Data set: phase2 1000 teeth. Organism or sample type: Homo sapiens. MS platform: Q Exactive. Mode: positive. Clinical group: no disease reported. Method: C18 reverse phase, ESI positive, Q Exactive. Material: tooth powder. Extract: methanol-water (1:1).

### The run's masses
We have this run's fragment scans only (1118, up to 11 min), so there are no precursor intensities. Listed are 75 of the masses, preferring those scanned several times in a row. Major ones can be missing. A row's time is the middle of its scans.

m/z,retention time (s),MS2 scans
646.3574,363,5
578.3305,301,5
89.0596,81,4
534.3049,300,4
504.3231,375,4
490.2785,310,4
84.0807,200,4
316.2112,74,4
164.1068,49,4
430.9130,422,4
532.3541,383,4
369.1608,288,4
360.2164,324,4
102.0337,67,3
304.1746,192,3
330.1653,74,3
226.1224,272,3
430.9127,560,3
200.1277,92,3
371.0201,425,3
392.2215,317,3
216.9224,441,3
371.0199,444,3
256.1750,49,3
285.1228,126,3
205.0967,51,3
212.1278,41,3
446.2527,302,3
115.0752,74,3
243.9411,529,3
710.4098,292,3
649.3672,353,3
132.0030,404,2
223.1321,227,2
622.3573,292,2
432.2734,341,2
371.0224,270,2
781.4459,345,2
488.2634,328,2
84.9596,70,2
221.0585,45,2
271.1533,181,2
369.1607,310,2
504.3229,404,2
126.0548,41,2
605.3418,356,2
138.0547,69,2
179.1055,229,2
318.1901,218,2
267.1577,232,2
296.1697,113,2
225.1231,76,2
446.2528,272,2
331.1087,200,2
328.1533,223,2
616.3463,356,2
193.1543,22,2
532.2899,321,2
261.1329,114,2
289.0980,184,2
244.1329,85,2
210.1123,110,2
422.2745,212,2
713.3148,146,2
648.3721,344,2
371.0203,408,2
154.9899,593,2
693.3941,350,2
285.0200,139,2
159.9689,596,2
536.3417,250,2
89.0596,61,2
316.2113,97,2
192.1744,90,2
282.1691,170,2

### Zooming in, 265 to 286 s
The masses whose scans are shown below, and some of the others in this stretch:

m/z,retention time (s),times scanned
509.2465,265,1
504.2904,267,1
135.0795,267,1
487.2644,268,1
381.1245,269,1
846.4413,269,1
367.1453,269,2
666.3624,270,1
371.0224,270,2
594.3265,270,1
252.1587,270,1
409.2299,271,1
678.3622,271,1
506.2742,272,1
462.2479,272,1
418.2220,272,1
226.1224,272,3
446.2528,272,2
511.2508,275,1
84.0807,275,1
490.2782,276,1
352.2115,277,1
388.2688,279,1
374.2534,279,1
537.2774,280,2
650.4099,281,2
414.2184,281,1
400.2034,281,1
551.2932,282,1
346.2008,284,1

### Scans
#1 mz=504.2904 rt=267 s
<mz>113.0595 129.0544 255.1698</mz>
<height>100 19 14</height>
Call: C23H42N3O9+; most likely C23H38N2O9 as [M+NH4]+. No structure assigned. Class: Carboxylic acids and derivatives.
Assigned peaks: 113.0595 = C6H9O2+; 129.0544 = C6H9O3+; 255.1698 = C13H23N2O3+

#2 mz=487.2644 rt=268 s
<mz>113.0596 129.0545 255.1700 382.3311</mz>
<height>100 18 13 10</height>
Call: Comes out with scan 1, and the two masses fit one molecule, C23H38N2O9, as [M+NH4]+ there and [M+H]+ here. That would make the ion C23H39N2O9+.
Assigned peaks: 113.0596 = C6H9O2+; 129.0545 = C6H9O3+; 255.1700 = C13H23N2O3+

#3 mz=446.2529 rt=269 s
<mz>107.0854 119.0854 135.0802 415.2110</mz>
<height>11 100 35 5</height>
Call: Ion formula C25H36NO6+; adduct and structure open.
Assigned peaks: 107.0854 = C8H11+; 119.0854 = C9H11+; 135.0802 = C9H11O+; 415.2110 = C24H31O6+

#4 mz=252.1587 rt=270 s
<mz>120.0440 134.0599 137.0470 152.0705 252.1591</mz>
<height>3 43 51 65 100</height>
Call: Ion formula C14H22NO3+; adduct and structure open. Class: Benzene and substituted derivatives.
Assigned peaks: 120.0440 = C7H6NO+; 134.0599 = C8H8NO+; 137.0470 = C7H7NO2+•; 152.0705 = C8H10NO2+; 252.1591 = precursor

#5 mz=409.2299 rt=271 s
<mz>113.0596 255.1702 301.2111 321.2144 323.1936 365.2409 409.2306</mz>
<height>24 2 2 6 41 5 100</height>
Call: C19H34N2NaO6+; most likely C19H34N2O6 as [M+Na]+. No structure assigned. Class: Carboxylic acids and derivatives.
Assigned peaks: 113.0596 = C6H9O2+; 255.1702 = C13H23N2O3+; 301.2111 = C15H29N2O4+; 321.2144 = C16H30N2NaO3+; 323.1936 = C15H28N2NaO4+; 365.2409 = C18H34N2NaO4+; 409.2306 = precursor

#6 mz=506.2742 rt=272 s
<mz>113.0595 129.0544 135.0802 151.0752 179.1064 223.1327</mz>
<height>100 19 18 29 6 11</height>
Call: C27H40NO8+; most likely C27H36O8 as [M+NH4]+. No structure assigned.
Assigned peaks: 113.0595 = C6H9O2+; 129.0544 = C6H9O3+; 135.0802 = C9H11O+; 151.0752 = C9H11O2+; 179.1064 = C11H15O2+; 223.1327 = C13H19O3+

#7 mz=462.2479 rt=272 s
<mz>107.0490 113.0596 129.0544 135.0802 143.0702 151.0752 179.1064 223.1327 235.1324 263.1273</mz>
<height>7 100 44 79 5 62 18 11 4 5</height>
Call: C25H36NO7+; most likely C25H32O7 as [M+NH4]+. No structure assigned. Class: Benzene and substituted derivatives.
Assigned peaks: 107.0490 = C7H7O+; 113.0596 = C6H9O2+; 129.0544 = C6H9O3+; 135.0802 = C9H11O+; 143.0702 = C7H11O3+; 151.0752 = C9H11O2+; 179.1064 = C11H15O2+; 223.1327 = C13H19O3+; 235.1324 = C14H19O3+; 263.1273 = C15H19O4+

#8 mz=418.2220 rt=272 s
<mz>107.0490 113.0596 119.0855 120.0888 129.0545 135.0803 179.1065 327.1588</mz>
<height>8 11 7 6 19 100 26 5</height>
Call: C23H32NO6+; most likely C23H28O6 as [M+NH4]+. No structure assigned. Class: Benzene and substituted derivatives.
Assigned peaks: 107.0490 = C7H7O+; 113.0596 = C6H9O2+; 119.0855 = C9H11+; 129.0545 = C6H9O3+; 135.0803 = C9H11O+; 179.1065 = C11H15O2+; 327.1588 = C20H23O4+

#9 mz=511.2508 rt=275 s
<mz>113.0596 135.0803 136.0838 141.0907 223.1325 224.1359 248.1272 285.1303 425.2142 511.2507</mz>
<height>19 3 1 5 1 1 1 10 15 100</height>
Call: Small ions: 141.0907 C8H13O2+, 135.0803 C9H11O+, 113.0596 C6H9O2+.

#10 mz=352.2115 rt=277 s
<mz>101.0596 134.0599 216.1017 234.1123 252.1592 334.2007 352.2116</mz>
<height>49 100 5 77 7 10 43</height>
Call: Ion formula C19H30NO5+; adduct and structure open. Class: Benzene and substituted derivatives.
Assigned peaks: 101.0596 = C5H9O2+; 134.0599 = C8H8NO+; 234.1123 = C13H16NO3+; 252.1592 = C14H22NO3+; 334.2007 = C19H28NO4+; 352.2116 = precursor

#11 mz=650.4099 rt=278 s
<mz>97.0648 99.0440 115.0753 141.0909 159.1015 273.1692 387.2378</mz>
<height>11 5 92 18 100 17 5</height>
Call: C32H60NO12+; most likely C32H56O12 as [M+NH4]+. No structure assigned.
Assigned peaks: 97.0648 = C6H9O+; 99.0440 = C5H7O2+; 115.0753 = C6H11O2+; 141.0909 = C8H13O2+; 159.1015 = C8H15O3+; 273.1692 = C14H25O5+; 387.2378 = C20H35O7+

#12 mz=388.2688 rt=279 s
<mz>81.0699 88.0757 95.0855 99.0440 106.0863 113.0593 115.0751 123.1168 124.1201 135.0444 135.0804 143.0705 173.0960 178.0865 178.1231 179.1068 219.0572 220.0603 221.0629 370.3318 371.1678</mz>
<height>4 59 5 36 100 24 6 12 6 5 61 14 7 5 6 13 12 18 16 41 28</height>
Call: Tentative composition C20H38NO6+.
Assigned peaks: 81.0699 = C6H9+; 88.0757 = C4H10NO+; 95.0855 = C7H11+; 99.0440 = C5H7O2+; 106.0863 = C4H12NO2+; 113.0593 = C6H9O2+; 115.0751 = C6H11O2+; 123.1168 = C9H15+; 135.0444 = C8H7O2+; 135.0804 = C9H11O+; 143.0705 = C7H11O3+; 173.0960 = C12H13O+; 178.0865 = C10H12NO2+; 178.1231 = C11H16NO+; 179.1068 = C11H15O2+

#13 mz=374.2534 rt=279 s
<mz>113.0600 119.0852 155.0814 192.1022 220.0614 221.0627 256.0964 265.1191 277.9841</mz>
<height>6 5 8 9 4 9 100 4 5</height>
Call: Small ions: 155.0814 C7H11N2O2+, 119.0852 C9H11+, 113.0600 C6H9O2+.

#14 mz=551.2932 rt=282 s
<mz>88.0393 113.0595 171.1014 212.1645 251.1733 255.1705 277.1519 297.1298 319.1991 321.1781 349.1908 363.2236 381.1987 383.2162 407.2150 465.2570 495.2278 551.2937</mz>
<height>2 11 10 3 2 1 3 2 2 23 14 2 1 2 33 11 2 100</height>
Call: C26H44N2NaO9+; most likely C26H44N2O9 as [M+Na]+. No structure assigned. Class: Carboxylic acids and derivatives.
Assigned peaks: 88.0393 = C3H6NO2+; 113.0595 = C6H9O2+; 171.1014 = C9H15O3+; 212.1645 = C12H22NO2+; 251.1733 = C12H24N2NaO2+; 255.1705 = C13H23N2O3+; 277.1519 = C13H22N2NaO3+; 319.1991 = C16H28N2NaO3+; 321.1781 = C15H26N2NaO4+; 363.2236 = C18H32N2NaO4+; 381.1987 = C17H30N2NaO6+; 383.2162 = C19H31N2O6+; 407.2150 = C19H32N2NaO6+; 465.2570 = C22H38N2NaO7+; 551.2937 = precursor

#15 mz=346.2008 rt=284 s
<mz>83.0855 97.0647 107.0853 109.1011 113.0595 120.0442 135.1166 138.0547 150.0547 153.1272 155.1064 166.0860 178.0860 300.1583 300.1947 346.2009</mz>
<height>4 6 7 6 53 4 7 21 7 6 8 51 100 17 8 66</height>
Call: Ion formula C20H28NO4+; adduct and structure open. Class: Benzene and substituted derivatives.
Assigned peaks: 83.0855 = C6H11+; 97.0647 = C6H9O+; 107.0853 = C8H11+; 109.1011 = C8H13+; 113.0595 = C6H9O2+; 120.0442 = C7H6NO+; 135.1166 = C10H15+; 138.0547 = C7H8NO2+; 150.0547 = C8H8NO2+; 153.1272 = C10H17O+; 155.1064 = C9H15O2+; 166.0860 = C9H12NO2+; 178.0860 = C10H12NO2+; 300.1583 = C18H22NO3+; 300.1947 = C19H26NO2+; 346.2009 = precursor

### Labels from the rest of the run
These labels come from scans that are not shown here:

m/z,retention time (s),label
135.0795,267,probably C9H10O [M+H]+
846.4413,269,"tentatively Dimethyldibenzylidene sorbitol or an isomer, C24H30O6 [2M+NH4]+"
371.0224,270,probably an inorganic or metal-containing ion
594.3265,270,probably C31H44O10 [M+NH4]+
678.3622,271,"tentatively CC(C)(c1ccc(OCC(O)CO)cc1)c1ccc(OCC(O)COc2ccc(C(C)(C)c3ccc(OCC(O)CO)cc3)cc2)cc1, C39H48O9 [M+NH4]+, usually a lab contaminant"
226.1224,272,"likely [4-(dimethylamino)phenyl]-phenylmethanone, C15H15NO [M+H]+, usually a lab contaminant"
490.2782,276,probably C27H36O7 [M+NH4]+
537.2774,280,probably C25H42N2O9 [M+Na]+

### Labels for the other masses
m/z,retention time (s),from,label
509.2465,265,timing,probably [M+Na]+ of the molecule that gives 487.2644 (C23H38N2O9)
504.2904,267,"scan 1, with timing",probably [M+NH4]+ of the molecule that gives 487.2644 (C23H38N2O9)
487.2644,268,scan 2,probably C23H38N2O9 [M+H]+
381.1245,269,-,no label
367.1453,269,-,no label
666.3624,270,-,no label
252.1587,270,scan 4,C14H22NO3+
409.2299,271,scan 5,probably C19H34N2O6 [M+Na]+
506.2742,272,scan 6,probably C27H36O8 [M+NH4]+
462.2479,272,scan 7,probably C25H32O7 [M+NH4]+
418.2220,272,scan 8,probably C23H28O6 [M+NH4]+
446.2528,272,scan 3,C25H36NO6+
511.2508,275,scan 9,no label
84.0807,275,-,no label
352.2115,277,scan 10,C19H30NO5+
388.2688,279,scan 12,tentatively C20H38NO6+
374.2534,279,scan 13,no label
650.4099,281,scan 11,probably C32H56O12 [M+NH4]+
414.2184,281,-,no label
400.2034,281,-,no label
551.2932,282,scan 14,probably C26H44N2O9 [M+Na]+
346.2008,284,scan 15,C20H28NO4+

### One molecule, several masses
- At 268 s, 3 masses probably come from one molecule, C23H38N2O9: 487.2644 [M+H]+, 509.2465 [M+Na]+ and 504.2904 [M+NH4]+.